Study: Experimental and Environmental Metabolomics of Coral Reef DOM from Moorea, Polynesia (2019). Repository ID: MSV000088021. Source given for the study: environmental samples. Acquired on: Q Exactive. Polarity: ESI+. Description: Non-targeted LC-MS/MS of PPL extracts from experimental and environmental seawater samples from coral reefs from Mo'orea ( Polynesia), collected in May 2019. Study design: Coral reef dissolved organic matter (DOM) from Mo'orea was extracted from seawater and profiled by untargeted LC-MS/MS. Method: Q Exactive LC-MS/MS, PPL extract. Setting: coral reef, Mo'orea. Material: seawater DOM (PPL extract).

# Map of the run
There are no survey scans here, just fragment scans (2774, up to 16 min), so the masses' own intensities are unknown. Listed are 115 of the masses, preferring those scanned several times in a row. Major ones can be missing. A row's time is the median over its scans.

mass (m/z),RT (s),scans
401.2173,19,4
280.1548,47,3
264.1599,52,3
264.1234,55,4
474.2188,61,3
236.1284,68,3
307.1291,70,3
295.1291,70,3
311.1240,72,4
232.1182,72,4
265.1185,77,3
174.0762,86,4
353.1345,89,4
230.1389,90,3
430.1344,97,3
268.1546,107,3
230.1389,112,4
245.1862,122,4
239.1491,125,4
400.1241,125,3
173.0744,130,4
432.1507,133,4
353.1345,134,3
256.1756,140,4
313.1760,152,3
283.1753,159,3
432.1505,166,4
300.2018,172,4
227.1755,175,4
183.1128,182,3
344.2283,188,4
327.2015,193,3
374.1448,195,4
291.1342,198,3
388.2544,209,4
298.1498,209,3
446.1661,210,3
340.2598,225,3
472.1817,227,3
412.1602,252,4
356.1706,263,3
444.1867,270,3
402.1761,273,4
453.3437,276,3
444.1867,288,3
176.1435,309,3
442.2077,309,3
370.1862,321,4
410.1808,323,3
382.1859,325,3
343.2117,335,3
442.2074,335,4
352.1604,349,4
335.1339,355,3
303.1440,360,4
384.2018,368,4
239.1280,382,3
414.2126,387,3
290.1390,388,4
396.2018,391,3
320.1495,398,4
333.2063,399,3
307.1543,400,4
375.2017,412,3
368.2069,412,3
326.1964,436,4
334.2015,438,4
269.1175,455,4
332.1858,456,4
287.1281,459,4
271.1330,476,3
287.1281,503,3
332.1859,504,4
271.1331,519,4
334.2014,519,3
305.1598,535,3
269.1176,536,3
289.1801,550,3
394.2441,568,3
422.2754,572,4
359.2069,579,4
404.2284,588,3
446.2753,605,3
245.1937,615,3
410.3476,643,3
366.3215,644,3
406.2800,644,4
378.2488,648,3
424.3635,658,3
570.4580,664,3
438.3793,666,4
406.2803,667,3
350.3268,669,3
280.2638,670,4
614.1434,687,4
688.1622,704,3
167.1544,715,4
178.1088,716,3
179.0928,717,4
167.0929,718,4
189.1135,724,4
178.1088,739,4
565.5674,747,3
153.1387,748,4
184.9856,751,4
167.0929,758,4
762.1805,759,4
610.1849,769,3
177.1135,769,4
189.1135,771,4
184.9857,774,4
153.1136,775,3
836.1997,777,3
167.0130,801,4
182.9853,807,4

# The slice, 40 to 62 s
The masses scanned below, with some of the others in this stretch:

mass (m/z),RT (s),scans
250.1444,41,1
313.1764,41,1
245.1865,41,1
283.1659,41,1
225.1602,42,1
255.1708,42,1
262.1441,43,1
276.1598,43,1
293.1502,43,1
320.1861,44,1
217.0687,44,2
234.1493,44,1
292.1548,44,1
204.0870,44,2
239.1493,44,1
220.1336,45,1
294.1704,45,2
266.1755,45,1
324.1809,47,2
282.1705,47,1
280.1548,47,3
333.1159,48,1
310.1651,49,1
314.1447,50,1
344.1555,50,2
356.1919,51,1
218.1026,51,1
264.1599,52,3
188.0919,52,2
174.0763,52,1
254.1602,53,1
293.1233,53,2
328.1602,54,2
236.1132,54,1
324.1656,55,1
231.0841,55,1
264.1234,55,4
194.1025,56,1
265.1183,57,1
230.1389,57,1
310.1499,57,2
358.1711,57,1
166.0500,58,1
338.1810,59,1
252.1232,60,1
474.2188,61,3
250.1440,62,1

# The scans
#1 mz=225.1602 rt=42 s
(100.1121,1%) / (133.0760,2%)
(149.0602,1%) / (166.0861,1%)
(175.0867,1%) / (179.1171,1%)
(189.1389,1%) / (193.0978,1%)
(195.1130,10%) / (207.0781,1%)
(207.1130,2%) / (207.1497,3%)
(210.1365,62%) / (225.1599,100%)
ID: Best ion formula, uncertain: C12H21N2O2+.
Assigned peaks: 195.1130 C10H15N2O2+ (loss of C2H6); 207.1497 C12H19N2O+ (loss of H2O); 210.1365 C11H18N2O2+•; 225.1599 C12H21N2O2+ (precursor)

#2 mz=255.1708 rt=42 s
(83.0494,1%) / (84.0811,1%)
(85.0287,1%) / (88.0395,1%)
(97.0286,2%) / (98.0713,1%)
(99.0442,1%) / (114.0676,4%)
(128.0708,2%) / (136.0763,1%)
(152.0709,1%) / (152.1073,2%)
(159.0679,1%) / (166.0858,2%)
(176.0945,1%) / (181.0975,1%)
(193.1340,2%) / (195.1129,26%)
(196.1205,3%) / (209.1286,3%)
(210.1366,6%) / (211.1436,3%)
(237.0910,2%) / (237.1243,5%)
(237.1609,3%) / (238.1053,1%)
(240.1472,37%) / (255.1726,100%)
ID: Candidate ion formulas, none certain: C13H23N2O3+ 0.86. The first would be C13H22N2O3 as [M+H]+. Under C13H23N2O3+: peaks explained: 237.1609 C13H21N2O2+, 211.1436 C11H19N2O2+, 209.1286 C11H17N2O2+, 195.1129 C10H15N2O2+, 193.1340 C11H17N2O+, 166.0858 C9H12NO2+, 152.1073 C9H14NO+, 128.0708 C6H10NO2+, 97.0286 C5H5O2+. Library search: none.

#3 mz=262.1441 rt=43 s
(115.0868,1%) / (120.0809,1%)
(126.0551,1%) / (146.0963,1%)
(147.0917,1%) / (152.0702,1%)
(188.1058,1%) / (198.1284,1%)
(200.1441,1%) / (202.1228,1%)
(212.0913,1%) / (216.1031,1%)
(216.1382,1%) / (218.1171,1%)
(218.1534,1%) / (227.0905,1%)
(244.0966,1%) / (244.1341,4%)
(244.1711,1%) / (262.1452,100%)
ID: The ion is C15H20NO3+.
Assigned peaks: 120.0809 C8H10N+ (loss of C7H10O3); 126.0551 C6H8NO2+ (loss of C9H12O); 146.0963 C10H12N+ (loss of C5H8O3); 152.0702 C8H10NO2+ (loss of C7H10O); 198.1284 C14H16N+ (loss of CH2O2 + H2O); 200.1441 C14H18N+ (loss of CH2O3); 202.1228 C13H16NO+ (loss of C2H4O2); 216.1031 C13H14NO2+ (loss of C2H6O); 216.1382 C14H18NO+ (loss of CH2O2); 218.1171 C13H16NO2+ (loss of C2H4O); 218.1534 C14H20NO+ (loss of CO2); 244.1341 C15H18NO2+ (loss of H2O); 262.1452 C15H20NO3+ (precursor)

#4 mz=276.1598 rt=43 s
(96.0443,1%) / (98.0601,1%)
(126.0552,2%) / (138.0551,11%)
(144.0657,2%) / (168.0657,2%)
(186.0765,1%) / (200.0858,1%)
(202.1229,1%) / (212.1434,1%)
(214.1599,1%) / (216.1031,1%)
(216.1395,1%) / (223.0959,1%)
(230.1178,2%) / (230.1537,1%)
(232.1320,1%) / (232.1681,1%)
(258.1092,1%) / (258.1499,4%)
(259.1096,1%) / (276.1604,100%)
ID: The ion is C16H22NO3+.
Assigned peaks: 96.0443 C5H6NO+ (loss of C11H16O2); 98.0601 C5H8NO+ (loss of C11H14O2); 126.0552 C6H8NO2+ (loss of C10H14O); 138.0551 C7H8NO2+ (loss of C9H14O); 144.0657 C6H10NO3+ (loss of C10H12); 168.0657 C8H10NO3+ (loss of C8H12); 202.1229 C13H16NO+ (loss of C3H6O2); 212.1434 C15H18N+ (loss of CH2O2 + H2O); 214.1599 C15H20N+ (loss of CH2O3); 216.1031 C13H14NO2+ (loss of C3H8O); 230.1178 C14H16NO2+ (loss of C2H6O); 230.1537 C15H20NO+ (loss of CH2O2); 258.1499 C16H20NO2+ (loss of H2O); 276.1604 C16H22NO3+ (precursor)

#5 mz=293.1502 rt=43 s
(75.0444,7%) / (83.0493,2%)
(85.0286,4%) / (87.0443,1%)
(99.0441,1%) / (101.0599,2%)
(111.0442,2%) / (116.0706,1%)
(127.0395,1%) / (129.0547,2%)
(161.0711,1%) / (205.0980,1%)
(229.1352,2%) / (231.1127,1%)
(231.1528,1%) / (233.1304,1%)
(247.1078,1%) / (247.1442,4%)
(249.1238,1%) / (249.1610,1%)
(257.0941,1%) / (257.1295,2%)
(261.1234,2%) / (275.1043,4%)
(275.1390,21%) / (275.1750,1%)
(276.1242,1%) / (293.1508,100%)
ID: The ion is C15H21N2O4+.
Assigned peaks: 75.0444 C3H7O2+; 83.0493 C5H7O+; 85.0286 C4H5O2+; 101.0599 C5H9O2+ (loss of C10H12N2O2); 111.0442 C6H7O2+ (loss of C9H14N2O2); 116.0706 C5H10NO2+ (loss of C10H11NO2); 129.0547 C6H9O3+ (loss of C9H12N2O); 161.0711 C9H9N2O+ (loss of C6H12O3); 205.0980 C11H13N2O2+ (loss of C4H8O2); 247.1078 C13H15N2O3+ (loss of C2H6O); 247.1442 C14H19N2O2+ (loss of CH2O2); 249.1238 C13H17N2O3+ (loss of C2H4O); 257.1295 C15H17N2O2+ (loss of 2 H2O); 261.1234 C14H17N2O3+ (loss of CH4O); 275.1390 C15H19N2O3+ (loss of H2O); 276.1242 C15H18NO4+ (loss of NH3); 293.1508 C15H21N2O4+ (precursor)

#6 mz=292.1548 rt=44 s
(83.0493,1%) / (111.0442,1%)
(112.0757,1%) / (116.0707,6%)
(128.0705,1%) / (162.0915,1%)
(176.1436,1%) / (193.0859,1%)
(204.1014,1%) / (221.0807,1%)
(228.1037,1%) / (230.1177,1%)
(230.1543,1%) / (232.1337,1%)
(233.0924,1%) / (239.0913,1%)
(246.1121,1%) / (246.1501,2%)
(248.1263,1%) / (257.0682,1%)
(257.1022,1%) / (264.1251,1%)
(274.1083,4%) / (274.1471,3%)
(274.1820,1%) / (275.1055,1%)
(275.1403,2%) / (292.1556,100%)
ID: The ion is C16H22NO4+.
Assigned peaks: 83.0493 C5H7O+; 111.0442 C6H7O2+ (loss of C10H15NO2); 112.0757 C6H10NO+ (loss of C10H12O3); 116.0707 C5H10NO2+ (loss of C11H12O2); 128.0705 C6H10NO2+ (loss of C10H12O2); 162.0915 C10H12NO+ (loss of C6H10O3); 176.1436 C12H18N+ (loss of C4H4O4); 193.0859 C11H13O3+ (loss of C5H9NO); 204.1014 C12H14NO2+ (loss of C4H8O2); 221.0807 C12H13O4+ (loss of C4H9N); 230.1177 C14H16NO2+ (loss of C2H6O2); 230.1543 C15H20NO+ (loss of CH2O3); 232.1337 C14H18NO2+ (loss of C2H4O2); 246.1121 C14H16NO3+ (loss of C2H6O); 246.1501 C15H20NO2+ (loss of CH2O2); 292.1556 C16H22NO4+ (precursor)
Structure candidates for C16H21NO4 [M+H]+, most likely first: 4-cyano-4-(3,4-dimethoxyphenyl)-5-methylhexanoic acid, COc1ccc(C(C#N)(CCC(=O)O)C(C)C)cc1OC: 0.10; something else: 0.90

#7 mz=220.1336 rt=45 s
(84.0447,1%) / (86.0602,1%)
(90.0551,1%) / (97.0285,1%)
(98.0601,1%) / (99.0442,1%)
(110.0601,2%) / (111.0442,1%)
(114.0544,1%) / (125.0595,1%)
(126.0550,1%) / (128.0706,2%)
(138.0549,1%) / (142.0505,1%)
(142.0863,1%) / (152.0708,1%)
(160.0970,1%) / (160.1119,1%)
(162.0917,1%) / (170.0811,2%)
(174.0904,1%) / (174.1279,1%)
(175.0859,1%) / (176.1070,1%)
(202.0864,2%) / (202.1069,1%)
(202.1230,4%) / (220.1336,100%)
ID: The ion is C13H18NO2+.
Assigned peaks: 84.0447 C4H6NO+ (loss of C9H12O); 86.0602 C4H8NO+ (loss of C9H10O); 90.0551 C3H8NO2+ (loss of C10H10); 97.0285 C5H5O2+ (loss of C8H13N); 98.0601 C5H8NO+ (loss of C8H10O); 99.0442 C5H7O2+ (loss of C8H11N); 110.0601 C6H8NO+ (loss of C7H10O); 111.0442 C6H7O2+ (loss of C7H11N); 114.0544 C5H8NO2+ (loss of C8H10); 125.0595 C7H9O2+ (loss of C6H9N); 126.0550 C6H8NO2+ (loss of C7H10); 128.0706 C6H10NO2+ (loss of C7H8); 138.0549 C7H8NO2+ (loss of C6H10); 142.0863 C7H12NO2+ (loss of C6H6); 152.0708 C8H10NO2+ (loss of C5H8); 160.1119 C11H14N+ (loss of C2H4O2); 162.0917 C10H12NO+ (loss of C3H6O); 174.1279 C12H16N+ (loss of CH2O2); 176.1070 C11H14NO+ (loss of C2H4O); 202.1230 C13H16NO+ (loss of H2O); 220.1336 C13H18NO2+ (precursor)

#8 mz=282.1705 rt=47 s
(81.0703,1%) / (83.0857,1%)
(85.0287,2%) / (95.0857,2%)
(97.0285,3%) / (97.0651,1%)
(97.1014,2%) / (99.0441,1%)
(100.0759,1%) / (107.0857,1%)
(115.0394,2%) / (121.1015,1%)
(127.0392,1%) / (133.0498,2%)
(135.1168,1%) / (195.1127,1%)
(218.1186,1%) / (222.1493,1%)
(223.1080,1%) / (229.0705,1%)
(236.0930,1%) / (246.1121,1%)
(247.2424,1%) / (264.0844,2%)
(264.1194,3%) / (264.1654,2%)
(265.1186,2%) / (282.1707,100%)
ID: The ion is C15H24NO4+.
Assigned peaks: 81.0703 C6H9+; 83.0857 C6H11+ (loss of C9H13NO4); 85.0287 C4H5O2+ (loss of C11H19NO2); 95.0857 C7H11+ (loss of C8H13NO4); 97.0285 C5H5O2+ (loss of C10H19NO2); 97.0651 C6H9O+ (loss of C9H15NO3); 97.1014 C7H13+ (loss of C8H11NO4); 99.0441 C5H7O2+ (loss of C10H17NO2); 100.0759 C5H10NO+ (loss of C10H14O3); 107.0857 C8H11+ (loss of C7H13NO4); 115.0394 C5H7O3+ (loss of C10H17NO); 121.1015 C9H13+ (loss of C6H11NO4); 127.0392 C6H7O3+ (loss of C9H17NO); 133.0498 C5H9O4+ (loss of C10H15N); 135.1168 C10H15+ (loss of C5H9NO4); 218.1186 C13H16NO2+; 222.1493 C13H20NO2+ (loss of C2H4O2); 282.1707 C15H24NO4+ (precursor)

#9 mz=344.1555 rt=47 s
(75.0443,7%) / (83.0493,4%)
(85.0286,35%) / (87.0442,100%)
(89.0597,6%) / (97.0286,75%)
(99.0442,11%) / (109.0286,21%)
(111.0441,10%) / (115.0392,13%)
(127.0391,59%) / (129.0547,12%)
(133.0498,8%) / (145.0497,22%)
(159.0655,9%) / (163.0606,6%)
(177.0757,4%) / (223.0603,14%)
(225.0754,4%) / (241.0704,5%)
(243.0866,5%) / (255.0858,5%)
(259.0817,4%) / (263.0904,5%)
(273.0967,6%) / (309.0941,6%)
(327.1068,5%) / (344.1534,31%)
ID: Likely formula C12H22O10 ([M+NH4]+, ion C12H26NO10+). Likely class: Organooxygen compounds.
Assigned peaks: 75.0443 C3H7O2+; 83.0493 C5H7O+; 85.0286 C4H5O2+; 87.0442 C4H7O2+; 89.0597 C4H9O2+; 97.0286 C5H5O2+; 99.0442 C5H7O2+; 109.0286 C6H5O2+; 111.0441 C6H7O2+; 115.0392 C5H7O3+; 127.0391 C6H7O3+; 129.0547 C6H9O3+; 133.0498 C5H9O4+; 145.0497 C6H9O4+; 159.0655 C7H11O4+; 163.0606 C6H11O5+ (loss of C6H15NO5); 177.0757 C7H13O5+ (loss of C5H13NO5); 241.0704 C11H13O6+; 243.0866 C11H15O6+; 255.0858 C12H15O6+; 259.0817 C11H15O7+; 273.0967 C12H17O7+; 344.1534 C12H26NO10+ (precursor)

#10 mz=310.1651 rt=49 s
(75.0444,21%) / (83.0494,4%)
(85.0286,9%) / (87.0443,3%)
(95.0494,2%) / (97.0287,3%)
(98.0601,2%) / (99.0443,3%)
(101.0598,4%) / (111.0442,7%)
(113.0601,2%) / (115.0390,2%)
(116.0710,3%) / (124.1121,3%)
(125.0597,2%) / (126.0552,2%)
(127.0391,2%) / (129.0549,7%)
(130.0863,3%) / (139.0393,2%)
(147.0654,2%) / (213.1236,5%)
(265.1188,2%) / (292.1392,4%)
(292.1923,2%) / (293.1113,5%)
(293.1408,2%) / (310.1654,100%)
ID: The ion is C16H24NO5+.
Assigned peaks: 75.0444 C3H7O2+; 83.0494 C5H7O+; 85.0286 C4H5O2+; 87.0443 C4H7O2+; 95.0494 C6H7O+; 97.0287 C5H5O2+; 98.0601 C5H8NO+; 99.0443 C5H7O2+; 101.0598 C5H9O2+; 111.0442 C6H7O2+ (loss of C10H17NO3); 113.0601 C6H9O2+ (loss of C10H15NO3); 115.0390 C5H7O3+ (loss of C11H17NO2); 116.0710 C5H10NO2+ (loss of C11H14O3); 124.1121 C8H14N+ (loss of C8H10O5); 125.0597 C7H9O2+ (loss of C9H15NO3); 126.0552 C6H8NO2+ (loss of C10H16O3); 127.0391 C6H7O3+ (loss of C10H17NO2); 129.0549 C6H9O3+ (loss of C10H15NO2); 130.0863 C6H12NO2+ (loss of C10H12O3); 139.0393 C7H7O3+ (loss of C9H17NO2); 147.0654 C6H11O4+ (loss of C10H13NO); 310.1654 C16H24NO5+ (precursor)

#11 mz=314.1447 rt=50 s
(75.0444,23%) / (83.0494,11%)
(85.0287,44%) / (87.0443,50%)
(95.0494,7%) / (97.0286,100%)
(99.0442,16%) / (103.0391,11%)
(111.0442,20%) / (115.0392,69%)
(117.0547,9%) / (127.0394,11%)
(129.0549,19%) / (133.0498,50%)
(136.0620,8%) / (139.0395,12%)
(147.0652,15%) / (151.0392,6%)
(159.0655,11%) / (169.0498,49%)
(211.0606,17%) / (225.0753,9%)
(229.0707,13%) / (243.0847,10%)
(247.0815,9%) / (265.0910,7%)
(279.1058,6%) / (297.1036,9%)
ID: Likely formula C11H20O9 ([M+NH4]+, ion C11H24NO9+). Likely class: Organooxygen compounds.
Assigned peaks: 75.0444 C3H7O2+; 83.0494 C5H7O+; 85.0287 C4H5O2+; 87.0443 C4H7O2+; 95.0494 C6H7O+; 97.0286 C5H5O2+; 99.0442 C5H7O2+; 103.0391 C4H7O3+; 111.0442 C6H7O2+; 115.0392 C5H7O3+; 117.0547 C5H9O3+ (loss of C6H15NO6); 127.0394 C6H7O3+; 129.0549 C6H9O3+; 133.0498 C5H9O4+ (loss of C6H15NO5); 139.0395 C7H7O3+; 147.0652 C6H11O4+ (loss of C5H13NO5); 151.0392 C8H7O3+; 159.0655 C7H11O4+; 169.0498 C8H9O4+; 211.0606 C10H11O5+; 225.0753 C11H13O5+; 229.0707 C10H13O6+; 247.0815 C10H15O7+

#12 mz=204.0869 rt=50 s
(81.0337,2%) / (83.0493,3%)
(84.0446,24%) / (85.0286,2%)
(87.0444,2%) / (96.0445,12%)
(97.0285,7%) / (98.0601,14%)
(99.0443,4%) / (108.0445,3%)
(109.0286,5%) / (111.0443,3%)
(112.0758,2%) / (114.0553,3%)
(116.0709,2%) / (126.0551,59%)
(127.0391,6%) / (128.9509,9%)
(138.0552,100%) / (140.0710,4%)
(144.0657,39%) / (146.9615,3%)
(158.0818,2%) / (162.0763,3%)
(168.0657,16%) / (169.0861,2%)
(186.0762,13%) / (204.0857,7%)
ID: The ion is C8H14NO5+.
Assigned peaks: 84.0446 C4H6NO+ (loss of C4H8O4); 96.0445 C5H6NO+ (loss of C3H8O4); 97.0285 C5H5O2+ (loss of C3H9NO3); 98.0601 C5H8NO+ (loss of C3H6O4); 109.0286 C6H5O2+; 126.0551 C6H8NO2+ (loss of C2H6O3); 127.0391 C6H7O3+ (loss of C2H7NO2); 138.0552 C7H8NO2+; 140.0710 C7H10NO2+ (loss of CH2O2 + H2O); 144.0657 C6H10NO3+ (loss of C2H4O2); 168.0657 C8H10NO3+ (loss of 2 H2O); 186.0762 C8H12NO4+ (loss of H2O); 204.0857 C8H14NO5+ (precursor)

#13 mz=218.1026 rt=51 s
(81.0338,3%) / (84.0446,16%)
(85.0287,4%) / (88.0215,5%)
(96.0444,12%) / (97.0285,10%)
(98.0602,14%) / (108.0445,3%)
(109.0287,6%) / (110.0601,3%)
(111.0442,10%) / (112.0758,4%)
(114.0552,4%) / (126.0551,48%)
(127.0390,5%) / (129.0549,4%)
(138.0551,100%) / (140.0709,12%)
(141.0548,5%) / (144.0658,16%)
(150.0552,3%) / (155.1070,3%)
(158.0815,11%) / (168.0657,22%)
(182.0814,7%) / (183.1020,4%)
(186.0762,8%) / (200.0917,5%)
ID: The ion is C9H16NO5+.
Assigned peaks: 84.0446 C4H6NO+ (loss of C5H10O4); 96.0444 C5H6NO+ (loss of C4H10O4); 97.0285 C5H5O2+ (loss of C4H11NO3); 98.0602 C5H8NO+ (loss of C4H8O4); 109.0287 C6H5O2+; 111.0442 C6H7O2+ (loss of C3H9NO3); 114.0552 C5H8NO2+ (loss of C4H8O3); 126.0551 C6H8NO2+ (loss of C3H8O3); 127.0390 C6H7O3+ (loss of C3H9NO2); 138.0551 C7H8NO2+; 140.0709 C7H10NO2+ (loss of C2H6O3); 141.0548 C7H9O3+ (loss of C2H7NO2); 144.0658 C6H10NO3+ (loss of C3H6O2); 158.0815 C7H12NO3+ (loss of C2H4O2); 168.0657 C8H10NO3+; 182.0814 C9H12NO3+ (loss of 2 H2O); 186.0762 C8H12NO4+ (loss of CH4O); 200.0917 C9H14NO4+ (loss of H2O)

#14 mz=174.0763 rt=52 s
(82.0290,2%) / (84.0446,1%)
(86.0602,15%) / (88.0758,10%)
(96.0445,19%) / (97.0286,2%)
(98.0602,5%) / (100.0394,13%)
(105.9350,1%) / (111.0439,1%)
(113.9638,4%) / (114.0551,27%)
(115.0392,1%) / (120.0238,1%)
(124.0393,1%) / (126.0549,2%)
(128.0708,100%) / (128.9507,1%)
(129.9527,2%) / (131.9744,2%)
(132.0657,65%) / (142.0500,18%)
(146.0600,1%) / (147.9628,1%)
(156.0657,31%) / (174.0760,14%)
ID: Likely formula C7H11NO4 ([M+H]+, ion C7H12NO4+). Likely class: Carboxylic acids and derivatives.
Assigned peaks: 86.0602 C4H8NO+ (loss of C3H4O3); 88.0758 C4H10NO+ (loss of C3H2O3); 96.0445 C5H6NO+ (loss of C2H6O3); 98.0602 C5H8NO+ (loss of C2H4O3); 100.0394 C4H6NO2+ (loss of C3H6O2); 114.0551 C5H8NO2+ (loss of C2H4O2); 128.0708 C6H10NO2+ (loss of CH2O2); 132.0657 C5H10NO3+ (loss of C2H2O); 142.0500 C6H8NO3+ (loss of CH4O); 156.0657 C7H10NO3+ (loss of H2O); 174.0760 C7H12NO4+ (precursor)

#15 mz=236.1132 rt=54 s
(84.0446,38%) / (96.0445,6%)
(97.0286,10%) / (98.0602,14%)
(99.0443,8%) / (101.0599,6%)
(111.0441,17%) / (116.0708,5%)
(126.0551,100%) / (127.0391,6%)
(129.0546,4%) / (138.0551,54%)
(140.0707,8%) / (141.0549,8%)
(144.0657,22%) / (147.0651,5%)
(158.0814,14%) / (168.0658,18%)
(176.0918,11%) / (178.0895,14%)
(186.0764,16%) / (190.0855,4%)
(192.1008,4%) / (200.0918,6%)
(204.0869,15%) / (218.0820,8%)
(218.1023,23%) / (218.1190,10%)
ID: Likely Methyl 2-acetamido-2-deoxy-glucopyranoside, COC1OC(CO)C(O)C(O)C1NC(C)=O or a close isomer (C9H17NO6, [M+H]+). Likely class: Organooxygen compounds.
Assigned peaks: 84.0446 C4H6NO+ (loss of C5H12O5); 96.0445 C5H6NO+; 97.0286 C5H5O2+; 98.0602 C5H8NO+ (loss of C4H10O5); 99.0443 C5H7O2+ (loss of C4H11NO4); 101.0599 C5H9O2+ (loss of C4H9NO4); 111.0441 C6H7O2+; 116.0708 C5H10NO2+ (loss of C4H8O4); 126.0551 C6H8NO2+; 127.0391 C6H7O3+; 129.0546 C6H9O3+ (loss of C3H9NO3); 138.0551 C7H8NO2+; 140.0707 C7H10NO2+; 141.0549 C7H9O3+; 144.0657 C6H10NO3+ (loss of C3H8O3); 147.0651 C6H11O4+ (loss of C3H7NO2); 158.0814 C7H12NO3+ (loss of C2H6O3); 168.0658 C8H10NO3+; 176.0918 C7H14NO4+ (loss of C2H4O2); 186.0764 C8H12NO4+; 200.0918 C9H14NO4+ (loss of 2 H2O); 204.0869 C8H14NO5+ (loss of CH4O); 218.1023 C9H16NO5+ (loss of H2O)

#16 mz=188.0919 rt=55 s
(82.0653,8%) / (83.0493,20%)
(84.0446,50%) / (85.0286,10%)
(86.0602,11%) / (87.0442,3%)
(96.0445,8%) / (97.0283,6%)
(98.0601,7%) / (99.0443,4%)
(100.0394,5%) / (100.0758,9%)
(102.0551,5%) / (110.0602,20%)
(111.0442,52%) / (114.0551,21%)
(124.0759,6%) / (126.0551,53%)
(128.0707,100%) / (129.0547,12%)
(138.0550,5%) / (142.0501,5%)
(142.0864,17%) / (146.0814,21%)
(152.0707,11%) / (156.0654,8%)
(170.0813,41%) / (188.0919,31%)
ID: The ion is C8H14NO4+. Likely class: Organooxygen compounds.
Assigned peaks: 82.0653 C5H8N+ (loss of C3H6O4); 83.0493 C5H7O+ (loss of C3H7NO3); 84.0446 C4H6NO+ (loss of C4H8O3); 85.0286 C4H5O2+ (loss of C4H9NO2); 86.0602 C4H8NO+ (loss of C4H6O3); 96.0445 C5H6NO+ (loss of C3H8O3); 97.0283 C5H5O2+ (loss of C3H9NO2); 98.0601 C5H8NO+ (loss of C3H6O3); 99.0443 C5H7O2+ (loss of C3H7NO2); 100.0394 C4H6NO2+ (loss of C4H8O2); 100.0758 C5H10NO+ (loss of C3H4O3); 102.0551 C4H8NO2+ (loss of C4H6O2); 110.0602 C6H8NO+ (loss of C2H6O3); 111.0442 C6H7O2+ (loss of C2H7NO2); 114.0551 C5H8NO2+ (loss of C3H6O2); 124.0759 C7H10NO+ (loss of CH2O2 + H2O); 126.0551 C6H8NO2+ (loss of C2H6O2); 128.0707 C6H10NO2+ (loss of C2H4O2); 129.0547 C6H9O3+ (loss of C2H5NO); 138.0550 C7H8NO2+; 142.0501 C6H8NO3+ (loss of C2H6O); 142.0864 C7H12NO2+ (loss of CH2O2); 146.0814 C6H12NO3+ (loss of C2H2O); 152.0707 C8H10NO2+ (loss of 2 H2O); 156.0654 C7H10NO3+ (loss of CH4O); 170.0813 C8H12NO3+ (loss of H2O); 188.0919 C8H14NO4+ (precursor)

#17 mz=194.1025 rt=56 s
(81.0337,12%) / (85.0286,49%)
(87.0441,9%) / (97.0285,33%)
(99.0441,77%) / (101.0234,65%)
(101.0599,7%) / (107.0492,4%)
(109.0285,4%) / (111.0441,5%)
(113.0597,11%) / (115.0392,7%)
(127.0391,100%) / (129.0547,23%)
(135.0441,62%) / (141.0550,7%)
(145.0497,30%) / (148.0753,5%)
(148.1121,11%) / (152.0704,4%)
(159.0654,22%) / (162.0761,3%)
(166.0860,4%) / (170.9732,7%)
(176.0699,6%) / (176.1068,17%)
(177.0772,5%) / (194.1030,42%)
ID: Likely formula C7H12O5 ([M+NH4]+, ion C7H16NO5+).
Assigned peaks: 81.0337 C5H5O+; 85.0286 C4H5O2+; 87.0441 C4H7O2+ (loss of C3H9NO3); 97.0285 C5H5O2+; 99.0441 C5H7O2+; 101.0234 C4H5O3+; 101.0599 C5H9O2+ (loss of C2H7NO3); 109.0285 C6H5O2+; 111.0441 C6H7O2+; 113.0597 C6H9O2+; 115.0392 C5H7O3+; 127.0391 C6H7O3+; 129.0547 C6H9O3+; 141.0550 C7H9O3+ (loss of 2 H2O + NH3); 145.0497 C6H9O4+; 159.0654 C7H11O4+ (loss of H2O + NH3); 194.1030 C7H16NO5+ (precursor)

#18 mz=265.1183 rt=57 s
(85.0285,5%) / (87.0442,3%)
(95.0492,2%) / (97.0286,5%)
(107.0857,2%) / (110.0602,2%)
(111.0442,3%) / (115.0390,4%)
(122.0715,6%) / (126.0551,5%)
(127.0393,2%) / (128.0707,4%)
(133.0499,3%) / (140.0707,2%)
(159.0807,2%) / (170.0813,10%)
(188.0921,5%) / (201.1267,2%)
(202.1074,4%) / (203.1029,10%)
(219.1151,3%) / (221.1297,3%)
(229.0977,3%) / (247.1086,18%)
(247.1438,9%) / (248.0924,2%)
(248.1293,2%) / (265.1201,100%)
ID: The ion is C13H17N2O4+.
Assigned peaks: 85.0285 C4H5O2+ (loss of C9H12N2O2); 87.0442 C4H7O2+ (loss of C9H10N2O2); 95.0492 C6H7O+ (loss of C7H10N2O3); 97.0286 C5H5O2+ (loss of C8H12N2O2); 107.0857 C8H11+ (loss of C5H6N2O4); 110.0602 C6H8NO+ (loss of C7H9NO3); 111.0442 C6H7O2+ (loss of C7H10N2O2); 115.0390 C5H7O3+ (loss of C8H10N2O); 126.0551 C6H8NO2+ (loss of C7H9NO2); 127.0393 C6H7O3+ (loss of C7H10N2O); 128.0707 C6H10NO2+ (loss of C7H7NO2); 133.0499 C5H9O4+ (loss of C8H8N2); 140.0707 C7H10NO2+ (loss of C6H7NO2); 159.0807 C11H11O+ (loss of C2H6N2O3); 170.0813 C8H12NO3+ (loss of C5H5NO); 188.0921 C8H14NO4+ (loss of C5H3N); 229.0977 C13H13N2O2+ (loss of 2 H2O); 247.1086 C13H15N2O3+ (loss of H2O); 248.0924 C13H14NO4+ (loss of NH3); 265.1201 C13H17N2O4+ (precursor)

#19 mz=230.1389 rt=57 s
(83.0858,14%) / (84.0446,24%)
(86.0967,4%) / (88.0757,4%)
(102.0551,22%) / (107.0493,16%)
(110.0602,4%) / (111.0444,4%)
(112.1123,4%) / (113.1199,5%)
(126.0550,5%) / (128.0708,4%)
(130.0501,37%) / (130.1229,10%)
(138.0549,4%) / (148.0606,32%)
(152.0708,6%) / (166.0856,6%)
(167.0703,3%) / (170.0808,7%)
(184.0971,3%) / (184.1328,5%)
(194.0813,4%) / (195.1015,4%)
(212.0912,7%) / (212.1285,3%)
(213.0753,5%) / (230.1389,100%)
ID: The ion is C11H20NO4+. A better scan would help confirm this.
Assigned peaks: 83.0858 C6H11+ (loss of C5H9NO4); 84.0446 C4H6NO+ (loss of C7H14O3); 86.0967 C5H12N+ (loss of C6H8O4); 88.0757 C4H10NO+ (loss of C7H10O3); 102.0551 C4H8NO2+ (loss of C7H12O2); 107.0493 C7H7O+; 110.0602 C6H8NO+ (loss of C5H12O3); 111.0444 C6H7O2+ (loss of C5H13NO2); 112.1123 C7H14N+ (loss of C4H6O4); 126.0550 C6H8NO2+ (loss of C5H12O2); 128.0708 C6H10NO2+ (loss of C5H10O2); 130.0501 C5H8NO3+ (loss of C6H12O); 130.1229 C7H16NO+ (loss of C4H4O3); 148.0606 C5H10NO4+ (loss of C6H10); 152.0708 C8H10NO2+; 166.0856 C9H12NO2+; 167.0703 C9H11O3+; 170.0808 C8H12NO3+ (loss of C3H8O); 184.0971 C9H14NO3+ (loss of C2H6O); 184.1328 C10H18NO2+ (loss of CH2O2); 195.1015 C11H15O3+ (loss of H2O + NH3); 212.1285 C11H18NO3+ (loss of H2O); 230.1389 C11H20NO4+ (precursor)

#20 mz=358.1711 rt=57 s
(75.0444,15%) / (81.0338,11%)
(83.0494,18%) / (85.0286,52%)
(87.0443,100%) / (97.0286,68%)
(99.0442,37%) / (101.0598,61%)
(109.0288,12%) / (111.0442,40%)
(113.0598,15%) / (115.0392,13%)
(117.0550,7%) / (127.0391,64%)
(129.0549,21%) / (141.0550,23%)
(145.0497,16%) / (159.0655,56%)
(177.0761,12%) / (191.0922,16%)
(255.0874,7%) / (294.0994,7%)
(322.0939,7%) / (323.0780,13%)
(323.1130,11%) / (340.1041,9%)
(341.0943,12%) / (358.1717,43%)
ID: Likely formula C13H24O10 ([M+NH4]+, ion C13H28NO10+). Likely class: Organooxygen compounds.
Assigned peaks: 75.0444 C3H7O2+; 81.0338 C5H5O+; 83.0494 C5H7O+; 85.0286 C4H5O2+; 87.0443 C4H7O2+; 97.0286 C5H5O2+; 99.0442 C5H7O2+; 101.0598 C5H9O2+; 109.0288 C6H5O2+; 111.0442 C6H7O2+; 113.0598 C6H9O2+; 115.0392 C5H7O3+; 117.0550 C5H9O3+; 127.0391 C6H7O3+; 129.0549 C6H9O3+; 141.0550 C7H9O3+; 145.0497 C6H9O4+; 159.0655 C7H11O4+; 177.0761 C7H13O5+ (loss of C6H15NO5); 191.0922 C8H15O5+ (loss of C5H13NO5); 255.0874 C12H15O6+; 358.1717 C13H28NO10+ (precursor)

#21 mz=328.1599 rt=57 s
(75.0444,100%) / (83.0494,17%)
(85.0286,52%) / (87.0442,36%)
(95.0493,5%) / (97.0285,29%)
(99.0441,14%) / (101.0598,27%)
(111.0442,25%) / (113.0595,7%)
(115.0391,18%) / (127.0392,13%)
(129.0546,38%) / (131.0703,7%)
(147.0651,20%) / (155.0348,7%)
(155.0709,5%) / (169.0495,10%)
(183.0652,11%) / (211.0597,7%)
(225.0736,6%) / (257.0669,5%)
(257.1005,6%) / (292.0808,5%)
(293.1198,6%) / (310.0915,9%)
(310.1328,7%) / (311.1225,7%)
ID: Likely formula C12H22O9 ([M+NH4]+, ion C12H26NO9+). Likely class: Organooxygen compounds.
Assigned peaks: 75.0444 C3H7O2+; 83.0494 C5H7O+; 85.0286 C4H5O2+; 87.0442 C4H7O2+; 95.0493 C6H7O+; 97.0285 C5H5O2+; 99.0441 C5H7O2+; 101.0598 C5H9O2+; 111.0442 C6H7O2+; 113.0595 C6H9O2+; 115.0391 C5H7O3+; 127.0392 C6H7O3+; 129.0546 C6H9O3+; 131.0703 C6H11O3+ (loss of C6H15NO6); 147.0651 C6H11O4+ (loss of C6H15NO5); 155.0348 C7H7O4+; 155.0709 C8H11O3+; 169.0495 C8H9O4+; 183.0652 C9H11O4+; 211.0597 C10H11O5+

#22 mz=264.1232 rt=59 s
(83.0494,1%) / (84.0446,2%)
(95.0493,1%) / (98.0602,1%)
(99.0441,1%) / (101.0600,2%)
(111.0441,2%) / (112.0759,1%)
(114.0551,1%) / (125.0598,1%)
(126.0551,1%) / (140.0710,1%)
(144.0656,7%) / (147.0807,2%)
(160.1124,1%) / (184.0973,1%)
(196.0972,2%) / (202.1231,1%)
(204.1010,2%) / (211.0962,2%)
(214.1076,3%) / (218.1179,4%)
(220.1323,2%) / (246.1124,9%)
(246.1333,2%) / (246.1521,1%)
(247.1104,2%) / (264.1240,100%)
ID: The ion is C14H18NO4+.
Assigned peaks: 83.0494 C5H7O+ (loss of C9H11NO3); 84.0446 C4H6NO+ (loss of C10H12O3); 95.0493 C6H7O+ (loss of C8H11NO3); 98.0602 C5H8NO+ (loss of C9H10O3); 99.0441 C5H7O2+ (loss of C9H11NO2); 101.0600 C5H9O2+ (loss of C9H9NO2); 111.0441 C6H7O2+ (loss of C8H11NO2); 112.0759 C6H10NO+ (loss of C8H8O3); 114.0551 C5H8NO2+ (loss of C9H10O2); 125.0598 C7H9O2+ (loss of C7H9NO2); 126.0551 C6H8NO2+ (loss of C8H10O2); 140.0710 C7H10NO2+ (loss of C7H8O2); 144.0656 C6H10NO3+ (loss of C8H8O); 147.0807 C10H11O+ (loss of C4H7NO3); 160.1124 C11H14N+ (loss of C3H4O4); 184.0973 C9H14NO3+ (loss of C5H4O); 196.0972 C10H14NO3+ (loss of C4H4O); 202.1231 C13H16NO+ (loss of CH2O3); 211.0962 C11H15O4+ (loss of C3H3N); 214.1076 C10H16NO4+ (loss of C4H2); 218.1179 C13H16NO2+ (loss of CH2O2); 246.1124 C14H16NO3+ (loss of H2O); 264.1240 C14H18NO4+ (precursor)

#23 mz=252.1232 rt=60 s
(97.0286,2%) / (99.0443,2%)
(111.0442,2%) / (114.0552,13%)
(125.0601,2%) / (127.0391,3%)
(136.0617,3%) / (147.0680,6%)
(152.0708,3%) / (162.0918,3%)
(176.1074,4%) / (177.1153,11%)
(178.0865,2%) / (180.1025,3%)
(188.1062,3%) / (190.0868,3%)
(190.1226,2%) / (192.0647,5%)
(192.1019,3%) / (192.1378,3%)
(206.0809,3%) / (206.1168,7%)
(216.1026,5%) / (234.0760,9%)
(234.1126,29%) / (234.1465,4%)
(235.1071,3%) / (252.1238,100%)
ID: The ion is C13H18NO4+.
Assigned peaks: 97.0286 C5H5O2+ (loss of C8H13NO2); 99.0443 C5H7O2+ (loss of C8H11NO2); 111.0442 C6H7O2+ (loss of C7H11NO2); 114.0552 C5H8NO2+ (loss of C8H10O2); 125.0601 C7H9O2+ (loss of C6H9NO2); 127.0391 C6H7O3+ (loss of C7H11NO); 147.0680 C9H9NO+•; 152.0708 C8H10NO2+ (loss of C5H8O2); 162.0918 C10H12NO+ (loss of C3H6O3); 176.1074 C11H14NO+ (loss of C2H4O3); 177.1153 C11H15NO+•; 178.0865 C10H12NO2+ (loss of C3H6O2); 180.1025 C10H14NO2+ (loss of C3H4O2); 188.1062 C12H14NO+ (loss of CH2O2 + H2O); 190.0868 C11H12NO2+ (loss of C2H6O2); 190.1226 C12H16NO+ (loss of CH2O3); 192.1019 C11H14NO2+ (loss of C2H4O2); 206.0809 C11H12NO3+ (loss of C2H6O); 206.1168 C12H16NO2+ (loss of CH2O2); 216.1026 C13H14NO2+ (loss of 2 H2O); 234.1126 C13H16NO3+ (loss of H2O); 252.1238 C13H18NO4+ (precursor)

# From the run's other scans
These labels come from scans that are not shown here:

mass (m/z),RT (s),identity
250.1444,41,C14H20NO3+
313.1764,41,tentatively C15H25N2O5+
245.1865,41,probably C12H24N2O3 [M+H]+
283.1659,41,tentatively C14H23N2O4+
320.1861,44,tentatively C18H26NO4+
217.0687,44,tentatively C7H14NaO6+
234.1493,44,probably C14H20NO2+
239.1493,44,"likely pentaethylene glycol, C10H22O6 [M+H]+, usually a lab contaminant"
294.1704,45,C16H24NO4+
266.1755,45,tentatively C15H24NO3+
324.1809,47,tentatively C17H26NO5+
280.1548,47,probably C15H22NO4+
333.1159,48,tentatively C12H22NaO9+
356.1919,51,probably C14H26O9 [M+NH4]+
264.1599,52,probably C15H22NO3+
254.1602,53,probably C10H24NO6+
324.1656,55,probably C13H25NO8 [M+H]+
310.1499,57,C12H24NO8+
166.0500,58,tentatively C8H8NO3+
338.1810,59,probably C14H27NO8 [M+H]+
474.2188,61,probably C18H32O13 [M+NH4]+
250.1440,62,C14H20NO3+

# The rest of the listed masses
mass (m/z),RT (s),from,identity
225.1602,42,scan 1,tentatively C12H21N2O2+
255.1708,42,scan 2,unknown
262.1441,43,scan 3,C15H20NO3+
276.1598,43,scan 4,C16H22NO3+
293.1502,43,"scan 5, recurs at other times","C15H21N2O4+ (perhaps background, or a peak's tail)"
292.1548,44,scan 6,C16H22NO4+
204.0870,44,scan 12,C8H14NO5+
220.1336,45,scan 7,C13H18NO2+
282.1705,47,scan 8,C15H24NO4+
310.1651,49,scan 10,C16H24NO5+
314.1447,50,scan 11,probably C11H20O9 [M+NH4]+
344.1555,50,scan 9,probably C12H22O10 [M+NH4]+
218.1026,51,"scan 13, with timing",probably [M+H-H2O]+ of the molecule that gives 236.1132 (likely Methyl 2-acetamido-2-deoxy-glucopyranoside or an isomer)
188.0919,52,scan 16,C8H14NO4+
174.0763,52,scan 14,probably C7H11NO4 [M+H]+
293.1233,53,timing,probably [M+H-H2O]+ of the molecule that gives 328.1602 (C12H22O9)
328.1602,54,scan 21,probably C12H22O9 [M+NH4]+
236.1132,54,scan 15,"likely Methyl 2-acetamido-2-deoxy-glucopyranoside or an isomer, C9H17NO6 [M+H]+"
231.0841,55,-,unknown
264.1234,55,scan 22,C14H18NO4+
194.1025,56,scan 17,probably C7H12O5 [M+NH4]+
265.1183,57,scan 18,C13H17N2O4+
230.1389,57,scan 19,probably C11H20NO4+
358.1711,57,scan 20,probably C13H24O10 [M+NH4]+
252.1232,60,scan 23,C13H18NO4+

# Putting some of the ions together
- At 54 s, 2 masses probably come from one molecule, C12H22O9: 328.1602 [M+NH4]+ and 293.1233 [M+H-H2O]+.
- At 54 s, 2 masses probably come from one molecule, likely Methyl 2-acetamido-2-deoxy-glucopyranoside or an isomer (C9H17NO6): 236.1132 [M+H]+ and 218.1026 [M+H-H2O]+.